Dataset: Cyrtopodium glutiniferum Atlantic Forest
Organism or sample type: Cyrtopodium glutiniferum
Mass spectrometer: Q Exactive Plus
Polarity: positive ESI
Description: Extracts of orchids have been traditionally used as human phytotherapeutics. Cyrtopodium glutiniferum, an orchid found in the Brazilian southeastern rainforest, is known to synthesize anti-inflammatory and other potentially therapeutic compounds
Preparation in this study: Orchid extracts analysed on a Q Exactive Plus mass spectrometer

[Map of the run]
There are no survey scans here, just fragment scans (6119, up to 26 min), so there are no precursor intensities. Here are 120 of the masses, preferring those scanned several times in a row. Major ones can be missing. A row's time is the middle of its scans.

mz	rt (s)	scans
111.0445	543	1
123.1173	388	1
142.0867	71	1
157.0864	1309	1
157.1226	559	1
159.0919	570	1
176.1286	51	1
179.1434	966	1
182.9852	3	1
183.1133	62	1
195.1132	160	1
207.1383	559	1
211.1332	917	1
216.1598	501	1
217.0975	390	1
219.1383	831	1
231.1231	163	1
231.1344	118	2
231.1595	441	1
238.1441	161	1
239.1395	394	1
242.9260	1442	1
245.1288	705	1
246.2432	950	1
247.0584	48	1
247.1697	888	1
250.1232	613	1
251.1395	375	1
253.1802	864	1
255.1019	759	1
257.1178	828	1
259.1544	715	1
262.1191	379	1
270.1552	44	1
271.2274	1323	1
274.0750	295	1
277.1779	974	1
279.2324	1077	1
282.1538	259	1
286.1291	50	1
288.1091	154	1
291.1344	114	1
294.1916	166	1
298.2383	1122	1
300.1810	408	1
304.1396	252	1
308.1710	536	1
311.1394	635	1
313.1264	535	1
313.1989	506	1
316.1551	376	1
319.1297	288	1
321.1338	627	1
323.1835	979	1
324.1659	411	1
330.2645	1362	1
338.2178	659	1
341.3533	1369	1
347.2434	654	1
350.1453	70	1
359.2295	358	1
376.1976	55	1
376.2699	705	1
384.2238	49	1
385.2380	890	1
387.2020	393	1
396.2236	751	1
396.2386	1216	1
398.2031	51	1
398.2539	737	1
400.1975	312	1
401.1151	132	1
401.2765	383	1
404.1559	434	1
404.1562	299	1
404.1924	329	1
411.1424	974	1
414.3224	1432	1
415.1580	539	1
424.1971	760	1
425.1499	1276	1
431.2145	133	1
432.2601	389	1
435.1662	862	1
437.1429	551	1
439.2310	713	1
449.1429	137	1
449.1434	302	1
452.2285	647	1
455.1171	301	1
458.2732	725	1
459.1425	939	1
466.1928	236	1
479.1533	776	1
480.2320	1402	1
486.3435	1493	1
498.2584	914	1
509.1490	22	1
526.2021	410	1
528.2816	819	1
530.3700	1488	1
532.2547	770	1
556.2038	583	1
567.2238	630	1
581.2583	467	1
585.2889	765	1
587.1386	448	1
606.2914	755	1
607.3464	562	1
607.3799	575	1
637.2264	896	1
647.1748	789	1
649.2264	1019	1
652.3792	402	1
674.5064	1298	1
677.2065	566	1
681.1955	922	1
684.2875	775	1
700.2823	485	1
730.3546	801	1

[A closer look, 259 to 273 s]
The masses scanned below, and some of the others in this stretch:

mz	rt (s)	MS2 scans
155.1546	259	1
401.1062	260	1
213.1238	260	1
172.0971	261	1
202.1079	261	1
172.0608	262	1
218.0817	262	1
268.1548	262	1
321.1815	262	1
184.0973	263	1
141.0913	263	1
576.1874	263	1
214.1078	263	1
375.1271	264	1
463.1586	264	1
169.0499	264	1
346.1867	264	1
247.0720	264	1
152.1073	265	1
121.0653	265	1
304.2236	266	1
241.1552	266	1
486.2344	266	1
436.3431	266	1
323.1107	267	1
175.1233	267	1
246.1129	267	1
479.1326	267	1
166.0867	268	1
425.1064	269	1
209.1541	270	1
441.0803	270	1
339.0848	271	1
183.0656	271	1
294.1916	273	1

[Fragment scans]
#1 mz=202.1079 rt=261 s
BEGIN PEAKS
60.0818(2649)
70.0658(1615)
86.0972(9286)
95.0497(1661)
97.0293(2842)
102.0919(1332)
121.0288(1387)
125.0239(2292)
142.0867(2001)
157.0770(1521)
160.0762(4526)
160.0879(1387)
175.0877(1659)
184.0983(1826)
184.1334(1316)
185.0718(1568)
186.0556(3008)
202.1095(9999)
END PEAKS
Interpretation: Best ion formula, uncertain: C9H16NO4+. Estimated probability 0.65.
Fragment ions: m/z 60.0818 C3H10N+ | m/z 70.0658 C4H8N+ | m/z 86.0972 C5H12N+ | m/z 95.0497 C6H7O+ | m/z 97.0293 C5H5O2+ | m/z 102.0919 C5H12NO+ | m/z 121.0288 C7H5O2+ | m/z 125.0239 C6H5O3+ | m/z 142.0867 C7H12NO2+ loss of C2H4O2 | m/z 184.0983 C9H14NO3+ loss of H2O | m/z 202.1095 precursor

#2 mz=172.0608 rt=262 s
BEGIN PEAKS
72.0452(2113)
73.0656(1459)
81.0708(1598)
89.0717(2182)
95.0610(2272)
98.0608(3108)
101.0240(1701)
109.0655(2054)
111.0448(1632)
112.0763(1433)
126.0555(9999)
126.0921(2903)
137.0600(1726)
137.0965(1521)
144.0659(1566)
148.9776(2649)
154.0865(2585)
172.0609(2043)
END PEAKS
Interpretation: The ion is C7H10NO4+. Estimated probability 0.98.
Fragment ions: m/z 72.0452 C3H6NO+ | m/z 73.0656 C4H9O+ loss of C3HNO3 | m/z 81.0708 C6H9+ loss of CHNO4 | m/z 98.0608 C5H8NO+ loss of C2H2O3 | m/z 101.0240 C4H5O3+ loss of C3H5NO | m/z 111.0448 C6H7O2+ loss of CH3NO2 | m/z 126.0555 C6H8NO2+ loss of CH2O2 | m/z 144.0659 C6H10NO3+ loss of CO | m/z 172.0609 precursor

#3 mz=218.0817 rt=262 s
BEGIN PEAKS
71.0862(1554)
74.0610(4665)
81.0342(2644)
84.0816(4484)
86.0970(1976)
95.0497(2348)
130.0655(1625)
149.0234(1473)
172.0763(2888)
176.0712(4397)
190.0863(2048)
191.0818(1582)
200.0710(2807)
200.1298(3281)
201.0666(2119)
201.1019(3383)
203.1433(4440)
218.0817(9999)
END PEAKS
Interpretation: The ion is C12H12NO3+.

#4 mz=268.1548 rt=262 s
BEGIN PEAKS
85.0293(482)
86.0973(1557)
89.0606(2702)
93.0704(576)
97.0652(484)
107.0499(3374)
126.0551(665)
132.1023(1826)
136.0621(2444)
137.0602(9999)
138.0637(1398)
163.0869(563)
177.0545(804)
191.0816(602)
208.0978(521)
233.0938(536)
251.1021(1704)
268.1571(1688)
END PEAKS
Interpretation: Likely formula C14H21NO4 ([M+H]+, ion C14H22NO4+). Estimated probability 0.85.
Fragment ions: m/z 85.0293 C4H5O2+ | m/z 86.0973 C5H12N+ | m/z 93.0704 C7H9+ | m/z 97.0652 C6H9O+ | m/z 107.0499 C7H7O+ | m/z 126.0551 C6H8NO2+ | m/z 132.1023 C6H14NO2+ | m/z 136.0621 C4H10NO4+ | m/z 137.0602 C8H9O2+ | m/z 208.0978 C11H14NO3+ loss of C3H8O | m/z 268.1571 precursor

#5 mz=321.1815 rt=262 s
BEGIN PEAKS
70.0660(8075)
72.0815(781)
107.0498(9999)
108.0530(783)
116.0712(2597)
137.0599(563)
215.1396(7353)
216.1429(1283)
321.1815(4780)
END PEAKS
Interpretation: The ion is C17H25N2O4+. Estimated probability 0.97. Likely class: Carboxylic acids and derivatives.
Fragment ions: m/z 70.0660 C4H8N+ | m/z 72.0815 C4H10N+ | m/z 107.0498 C7H7O+ | m/z 116.0712 C5H10NO2+ | m/z 137.0599 C8H9O2+ | m/z 215.1396 C10H19N2O3+ | m/z 321.1815 precursor

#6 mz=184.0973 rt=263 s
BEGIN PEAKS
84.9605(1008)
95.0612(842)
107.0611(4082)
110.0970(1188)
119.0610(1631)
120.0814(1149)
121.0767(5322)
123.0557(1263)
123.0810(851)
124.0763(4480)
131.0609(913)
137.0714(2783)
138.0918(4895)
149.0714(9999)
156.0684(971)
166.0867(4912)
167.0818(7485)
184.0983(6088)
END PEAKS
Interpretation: The ion is C9H14NO3+. This ion alone may not settle the call. Much of the strong signal is not assigned to this ion.

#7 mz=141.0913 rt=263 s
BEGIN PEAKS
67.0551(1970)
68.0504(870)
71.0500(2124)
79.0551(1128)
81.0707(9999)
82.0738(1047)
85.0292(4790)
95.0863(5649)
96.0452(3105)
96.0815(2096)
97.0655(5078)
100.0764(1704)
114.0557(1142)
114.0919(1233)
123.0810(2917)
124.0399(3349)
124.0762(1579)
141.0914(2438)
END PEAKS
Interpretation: The ion is C8H13O2+. Estimated probability 0.99.
Fragment ions: m/z 67.0551 C5H7+ loss of C3H6O2 | m/z 71.0500 C4H7O+ loss of C4H6O | m/z 79.0551 C6H7+ loss of C2H6O2 | m/z 81.0707 C6H9+ loss of C2H4O2 | m/z 85.0292 C4H5O2+ loss of C4H8 | m/z 95.0863 C7H11+ loss of CH2O2 | m/z 97.0655 C6H9O+ loss of C2H4O | m/z 123.0810 C8H11O+ loss of H2O | m/z 141.0914 precursor

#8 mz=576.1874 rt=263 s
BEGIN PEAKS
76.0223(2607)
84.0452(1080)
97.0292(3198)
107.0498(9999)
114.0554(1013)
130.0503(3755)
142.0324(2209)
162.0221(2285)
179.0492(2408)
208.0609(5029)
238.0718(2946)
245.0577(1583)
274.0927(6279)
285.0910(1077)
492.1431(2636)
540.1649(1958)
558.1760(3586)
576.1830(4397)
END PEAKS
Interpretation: Likely formula C23H33N3O12S ([M+H]+, ion C23H34N3O12S+). Estimated probability 0.97. Likely class: Carboxylic acids and derivatives.
Fragment ions: m/z 76.0223 C2H6NS+ | m/z 84.0452 C4H6NO+ | m/z 97.0292 C5H5O2+ | m/z 107.0498 C7H7O+ | m/z 114.0554 C5H8NO2+ | m/z 130.0503 C5H8NO3+ | m/z 142.0324 C6H8NOS+ | m/z 208.0609 C10H10NO4+ | m/z 238.0718 C11H12NO5+ | m/z 492.1431 C19H28N2O11S+• | m/z 576.1830 precursor

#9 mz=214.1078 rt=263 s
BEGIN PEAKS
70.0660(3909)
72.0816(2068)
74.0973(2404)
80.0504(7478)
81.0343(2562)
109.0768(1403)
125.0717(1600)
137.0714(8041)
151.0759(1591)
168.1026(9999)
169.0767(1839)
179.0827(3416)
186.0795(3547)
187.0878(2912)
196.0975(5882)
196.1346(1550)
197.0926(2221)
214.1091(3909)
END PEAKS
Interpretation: Likely formula C10H15NO4 ([M+H]+, ion C10H16NO4+). Estimated probability 0.87.
Ranked candidates for C10H15NO4 [M+H]+: kainic acid, C=C(C)C1CNC(C(=O)O)C1CC(=O)O: 0.34 | none of these: 0.66
Fragment ions: m/z 70.0660 C4H8N+ | m/z 72.0816 C4H10N+ | m/z 74.0973 C4H12N+ | m/z 80.0504 C5H6N+ | m/z 81.0343 C5H5O+ | m/z 151.0759 C9H11O2+ loss of CH5NO2 | m/z 168.1026 C9H14NO2+ loss of CH2O2 | m/z 196.0975 C10H14NO3+ loss of H2O | m/z 214.1091 precursor

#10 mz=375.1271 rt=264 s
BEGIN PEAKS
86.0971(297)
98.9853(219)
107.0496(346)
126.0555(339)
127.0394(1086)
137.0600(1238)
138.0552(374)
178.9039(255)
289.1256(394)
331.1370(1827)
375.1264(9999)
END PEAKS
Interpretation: Small ions: 127.0394 C6H7O3+, 126.0555 C6H8NO2+, 107.0496 C7H7O+, 86.0971 C5H12N+. No confident formula. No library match.

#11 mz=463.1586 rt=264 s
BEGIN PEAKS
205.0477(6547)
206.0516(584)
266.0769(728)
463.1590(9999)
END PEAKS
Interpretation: Likely formula C21H28O10 ([M+Na]+, ion C21H28NaO10+). Estimated probability 0.94.
Ranked candidates for C21H28O10 [M+Na]+: COc1cc(C(O)C(CO)Oc2c(OC)cc(C(O)C(O)CO)cc2OC)ccc1O: 0.55 | none of these: 0.45
Fragment ions: m/z 205.0477 C9H10NaO4+ | m/z 266.0769 C11H15NaO6+• | m/z 463.1590 precursor

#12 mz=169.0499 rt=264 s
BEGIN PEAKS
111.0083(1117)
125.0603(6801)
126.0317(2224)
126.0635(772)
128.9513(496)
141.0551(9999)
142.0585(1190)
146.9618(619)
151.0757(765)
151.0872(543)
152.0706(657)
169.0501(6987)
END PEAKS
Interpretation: Likely formula C8H8O4 ([M+H]+, ion C8H9O4+). Estimated probability 0.94.
Ranked candidates for C8H8O4 [M+H]+: 2,6-Dimethoxyquinone, COC1=CC(=O)C=C(OC)C1=O: 0.34 | 3-hydroxy-4-methoxy-6-oxocyclohexa-2,4-diene-1-carbaldehyde, COC1=CC(=O)C(C=O)C=C1O: 0.08 | none of these: 0.58
Fragment ions: m/z 111.0083 C5H3O3+ loss of C3H6O | m/z 125.0603 C7H9O2+ loss of CO2 | m/z 126.0317 C6H6O3+• | m/z 141.0551 C7H9O3+ loss of CO | m/z 169.0501 precursor

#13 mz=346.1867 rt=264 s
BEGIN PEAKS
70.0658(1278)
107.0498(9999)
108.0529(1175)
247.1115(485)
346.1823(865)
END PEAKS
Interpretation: Tentatively CC(O)CCc1ccc(OC2OC(CO)C(O)C(O)C2O)cc1 or a related isomer (C16H24O7, [M+NH4]+). Estimated probability 0.63.
Fragment ions: m/z 107.0498 C7H7O+

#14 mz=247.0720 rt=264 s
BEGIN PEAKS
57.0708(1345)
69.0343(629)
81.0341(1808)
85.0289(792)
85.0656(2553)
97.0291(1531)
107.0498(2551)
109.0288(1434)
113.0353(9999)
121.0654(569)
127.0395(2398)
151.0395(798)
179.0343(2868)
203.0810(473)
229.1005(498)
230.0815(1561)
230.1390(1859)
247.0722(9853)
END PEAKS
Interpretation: Best ion formula, uncertain: C12H11N2O4+. Estimated probability 0.64.
Fragment ions: m/z 69.0343 C4H5O+ | m/z 81.0341 C5H5O+ | m/z 85.0289 C4H5O2+ | m/z 97.0291 C5H5O2+ | m/z 107.0498 C7H7O+ | m/z 109.0288 C6H5O2+ | m/z 113.0353 C4H5N2O2+ | m/z 121.0654 C8H9O+ | m/z 127.0395 C6H7O3+ | m/z 151.0395 C8H7O3+ loss of C4H4N2O | m/z 179.0343 C9H7O4+ loss of C3H4N2 | m/z 247.0722 precursor

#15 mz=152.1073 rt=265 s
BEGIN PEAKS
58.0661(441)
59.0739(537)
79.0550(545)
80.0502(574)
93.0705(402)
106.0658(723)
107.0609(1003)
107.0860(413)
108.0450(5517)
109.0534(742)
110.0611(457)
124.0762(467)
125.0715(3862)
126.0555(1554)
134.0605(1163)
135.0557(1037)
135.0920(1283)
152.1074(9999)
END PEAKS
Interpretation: Best ion formula, uncertain: C9H14NO+.

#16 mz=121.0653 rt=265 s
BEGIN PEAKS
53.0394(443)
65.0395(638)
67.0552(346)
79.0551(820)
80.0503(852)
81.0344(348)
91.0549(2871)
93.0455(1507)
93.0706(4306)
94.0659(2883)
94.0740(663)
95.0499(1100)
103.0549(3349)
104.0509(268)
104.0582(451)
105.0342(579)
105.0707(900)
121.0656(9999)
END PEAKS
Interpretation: The ion is C8H9O+. Estimated probability 1.00.
Fragment ions: m/z 53.0394 C4H5+ loss of C4H4O | m/z 65.0395 C5H5+ loss of C3H4O | m/z 67.0552 C5H7+ loss of C3H2O | m/z 79.0551 C6H7+ loss of C2H2O | m/z 81.0344 C5H5O+ loss of C3H4 | m/z 91.0549 C7H7+ loss of CH2O | m/z 93.0706 C7H9+ loss of CO | m/z 95.0499 C6H7O+ loss of C2H2 | m/z 103.0549 C8H7+ loss of H2O | m/z 105.0342 C7H5O+ loss of CH4 | m/z 121.0656 precursor

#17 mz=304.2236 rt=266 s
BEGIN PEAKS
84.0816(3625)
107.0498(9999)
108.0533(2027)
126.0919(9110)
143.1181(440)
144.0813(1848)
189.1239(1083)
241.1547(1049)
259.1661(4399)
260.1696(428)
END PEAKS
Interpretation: Likely formula C14H26N2O4 ([M+NH4]+, ion C14H30N3O4+). Estimated probability 0.85.
Fragment ions: m/z 84.0816 C5H10N+ | m/z 107.0498 C7H7O+ | m/z 126.0919 C7H12NO+ | m/z 143.1181 C7H15N2O+ | m/z 144.0813 C10H10N+ | m/z 189.1239 C8H17N2O3+ | m/z 259.1661 C12H23N2O4+ loss of C2H7N

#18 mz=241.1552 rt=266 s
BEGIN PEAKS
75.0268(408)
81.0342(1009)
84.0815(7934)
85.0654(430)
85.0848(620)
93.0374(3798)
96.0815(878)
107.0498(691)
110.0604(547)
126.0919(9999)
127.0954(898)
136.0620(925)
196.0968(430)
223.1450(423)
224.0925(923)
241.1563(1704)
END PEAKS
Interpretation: The ion is C12H21N2O3+. Estimated probability 0.99.
Fragment ions: m/z 81.0342 C5H5O+ | m/z 84.0815 C5H10N+ | m/z 85.0654 C5H9O+ | m/z 96.0815 C6H10N+ | m/z 107.0498 C7H7O+ | m/z 110.0604 C6H8NO+ | m/z 126.0919 C7H12NO+ | m/z 223.1450 C12H19N2O2+ loss of H2O | m/z 241.1563 precursor

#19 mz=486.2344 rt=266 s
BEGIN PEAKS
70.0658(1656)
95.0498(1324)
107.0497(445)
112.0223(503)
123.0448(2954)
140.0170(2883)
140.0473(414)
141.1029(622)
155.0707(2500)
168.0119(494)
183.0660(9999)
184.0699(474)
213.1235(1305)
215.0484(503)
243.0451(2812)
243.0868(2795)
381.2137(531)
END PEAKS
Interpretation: Small ions: 155.0707 C8H11O3+, 141.1029 C7H13N2O+, 123.0448 C7H7O2+, 95.0498 C6H7O+, 70.0658 C4H8N+. No confident formula. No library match.

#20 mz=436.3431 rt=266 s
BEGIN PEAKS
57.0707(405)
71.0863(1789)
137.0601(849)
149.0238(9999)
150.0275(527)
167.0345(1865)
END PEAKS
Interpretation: The ion is C26H46NO4+. Estimated probability 0.99. Likely class: Benzene and substituted derivatives.
Fragment ions: m/z 57.0707 C4H9+ | m/z 71.0863 C5H11+ | m/z 137.0601 C8H9O2+ | m/z 149.0238 C8H5O3+ | m/z 167.0345 C8H7O4+

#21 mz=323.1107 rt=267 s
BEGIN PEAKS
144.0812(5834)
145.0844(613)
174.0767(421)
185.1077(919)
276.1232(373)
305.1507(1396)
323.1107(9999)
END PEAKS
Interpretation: Best ion formula, uncertain: C14H20NaO7+. This ion alone may not settle the call.

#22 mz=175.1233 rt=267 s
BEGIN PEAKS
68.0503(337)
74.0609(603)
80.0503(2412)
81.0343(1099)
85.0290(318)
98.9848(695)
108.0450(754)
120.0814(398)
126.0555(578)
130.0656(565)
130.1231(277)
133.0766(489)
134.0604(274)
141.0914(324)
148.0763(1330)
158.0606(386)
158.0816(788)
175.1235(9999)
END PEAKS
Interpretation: Best ion formula, uncertain: C11H15N2+.

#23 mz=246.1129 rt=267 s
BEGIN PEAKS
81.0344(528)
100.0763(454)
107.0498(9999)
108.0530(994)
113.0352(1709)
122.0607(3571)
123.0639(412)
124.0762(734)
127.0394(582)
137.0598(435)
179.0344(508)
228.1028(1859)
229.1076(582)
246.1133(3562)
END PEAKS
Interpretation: The ion is C14H16NO3+. Estimated probability 1.00.
Fragment ions: m/z 81.0344 C5H5O+ | m/z 100.0763 C5H10NO+ | m/z 107.0498 C7H7O+ | m/z 122.0607 C7H8NO+ | m/z 124.0762 C7H10NO+ | m/z 127.0394 C6H7O3+ | m/z 137.0598 C8H9O2+ | m/z 228.1028 C14H14NO2+ loss of H2O | m/z 246.1133 precursor

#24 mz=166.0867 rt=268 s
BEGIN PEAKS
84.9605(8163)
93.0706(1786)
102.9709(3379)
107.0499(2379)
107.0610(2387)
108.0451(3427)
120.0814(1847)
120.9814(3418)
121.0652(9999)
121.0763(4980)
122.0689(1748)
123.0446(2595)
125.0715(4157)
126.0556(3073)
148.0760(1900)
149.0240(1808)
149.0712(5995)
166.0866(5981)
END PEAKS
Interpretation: Likely formula C9H11NO2 ([M+H]+, ion C9H12NO2+). Much of the strong signal is not assigned to this ion.

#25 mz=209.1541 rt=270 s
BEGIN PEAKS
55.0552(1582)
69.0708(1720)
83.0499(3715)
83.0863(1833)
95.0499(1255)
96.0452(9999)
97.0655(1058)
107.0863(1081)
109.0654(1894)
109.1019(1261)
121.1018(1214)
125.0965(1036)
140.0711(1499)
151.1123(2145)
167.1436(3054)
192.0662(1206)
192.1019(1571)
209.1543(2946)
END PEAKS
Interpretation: Likely formula C13H20O2 ([M+H]+, ion C13H21O2+). Estimated probability 0.94.
Fragment ions: m/z 55.0552 C4H7+ | m/z 69.0708 C5H9+ | m/z 83.0499 C5H7O+ | m/z 83.0863 C6H11+ | m/z 95.0499 C6H7O+ | m/z 97.0655 C6H9O+ | m/z 107.0863 C8H11+ | m/z 109.0654 C7H9O+ | m/z 109.1019 C8H13+ | m/z 121.1018 C9H13+ loss of C4H8O2 | m/z 125.0965 C8H13O+ loss of C5H8O | m/z 151.1123 C10H15O+ loss of C3H6O | m/z 167.1436 C11H19O+ loss of C2H2O | m/z 209.1543 precursor

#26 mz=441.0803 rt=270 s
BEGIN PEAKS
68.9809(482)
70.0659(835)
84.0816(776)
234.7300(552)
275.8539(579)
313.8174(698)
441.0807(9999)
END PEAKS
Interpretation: Reads as inorganic or metal-containing ion. Estimated probability 0.65.

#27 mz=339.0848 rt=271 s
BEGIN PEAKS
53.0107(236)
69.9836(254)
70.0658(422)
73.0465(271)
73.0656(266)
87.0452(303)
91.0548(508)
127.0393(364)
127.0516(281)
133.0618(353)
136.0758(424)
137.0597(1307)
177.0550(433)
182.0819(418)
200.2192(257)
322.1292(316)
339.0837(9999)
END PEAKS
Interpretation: Small ions: 127.0393 C6H7O3+, 91.0548 C7H7+, 73.0656 C4H9O+, 70.0658 C4H8N+. No confident formula. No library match.

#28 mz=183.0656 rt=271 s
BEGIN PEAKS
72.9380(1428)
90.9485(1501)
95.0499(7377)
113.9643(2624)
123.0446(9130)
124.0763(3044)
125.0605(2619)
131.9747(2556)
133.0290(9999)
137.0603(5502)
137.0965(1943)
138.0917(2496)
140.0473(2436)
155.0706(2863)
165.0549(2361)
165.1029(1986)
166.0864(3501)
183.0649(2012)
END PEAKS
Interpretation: The ion is C9H11O4+. Estimated probability 1.00.
Fragment ions: m/z 95.0499 C6H7O+ loss of C3H4O3 | m/z 123.0446 C7H7O2+ loss of C2H4O2 | m/z 125.0605 C7H9O2+ loss of C2H2O2 | m/z 133.0290 C8H5O2+ | m/z 137.0603 C8H9O2+ loss of CH2O2 | m/z 140.0473 C7H8O3+• | m/z 155.0706 C8H11O3+ loss of CO | m/z 165.0549 C9H9O3+ loss of H2O | m/z 183.0649 precursor

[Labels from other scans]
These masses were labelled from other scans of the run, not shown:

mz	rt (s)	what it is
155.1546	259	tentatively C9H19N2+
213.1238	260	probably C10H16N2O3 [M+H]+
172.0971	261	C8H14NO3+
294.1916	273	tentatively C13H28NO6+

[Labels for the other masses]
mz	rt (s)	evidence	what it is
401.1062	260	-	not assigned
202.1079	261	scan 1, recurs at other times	tentatively C9H16NO4+ (perhaps background, or a peak's tail)
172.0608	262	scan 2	C7H10NO4+
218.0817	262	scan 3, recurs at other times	probably C12H12NO3+ (perhaps background, or a peak's tail)
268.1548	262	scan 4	probably C14H21NO4 [M+H]+
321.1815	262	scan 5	C17H25N2O4+
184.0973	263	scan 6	probably C9H14NO3+ (the spectrum may be mixed)
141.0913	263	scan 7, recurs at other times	C8H13O2+ (perhaps background, or a peak's tail)
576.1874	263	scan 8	probably C23H33N3O12S [M+H]+
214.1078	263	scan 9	probably C10H15NO4 [M+H]+
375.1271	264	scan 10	not assigned
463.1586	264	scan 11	probably C21H28O10 [M+Na]+
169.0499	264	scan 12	probably C8H8O4 [M+H]+
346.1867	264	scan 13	tentatively CC(O)CCc1ccc(OC2OC(CO)C(O)C(O)C2O)cc1 or an isomer, C16H24O7 [M+NH4]+
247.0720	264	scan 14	tentatively C12H11N2O4+
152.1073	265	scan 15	tentatively C9H14NO+
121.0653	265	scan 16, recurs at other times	C8H9O+ (perhaps background, or a peak's tail)
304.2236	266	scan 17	probably C14H26N2O4 [M+NH4]+
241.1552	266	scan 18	C12H21N2O3+
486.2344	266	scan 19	not assigned
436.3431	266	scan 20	C26H46NO4+
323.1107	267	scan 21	tentatively C14H20NaO7+
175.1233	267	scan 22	tentatively C11H15N2+
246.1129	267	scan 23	C14H16NO3+
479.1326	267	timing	probably [M+K]+ of the molecule that gives 463.1586 (C21H28O10)
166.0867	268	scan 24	probably C9H11NO2 [M+H]+ (the spectrum may be mixed)
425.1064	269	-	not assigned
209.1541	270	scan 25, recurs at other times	probably C13H20O2 [M+H]+ (perhaps background, or a peak's tail)
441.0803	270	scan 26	probably an inorganic or metal-containing ion
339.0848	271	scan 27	not assigned
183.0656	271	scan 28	C9H11O4+

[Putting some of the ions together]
- At 264 s, 2 masses probably come from one molecule, C21H28O10: 463.1586 [M+Na]+ and 479.1326 [M+K]+.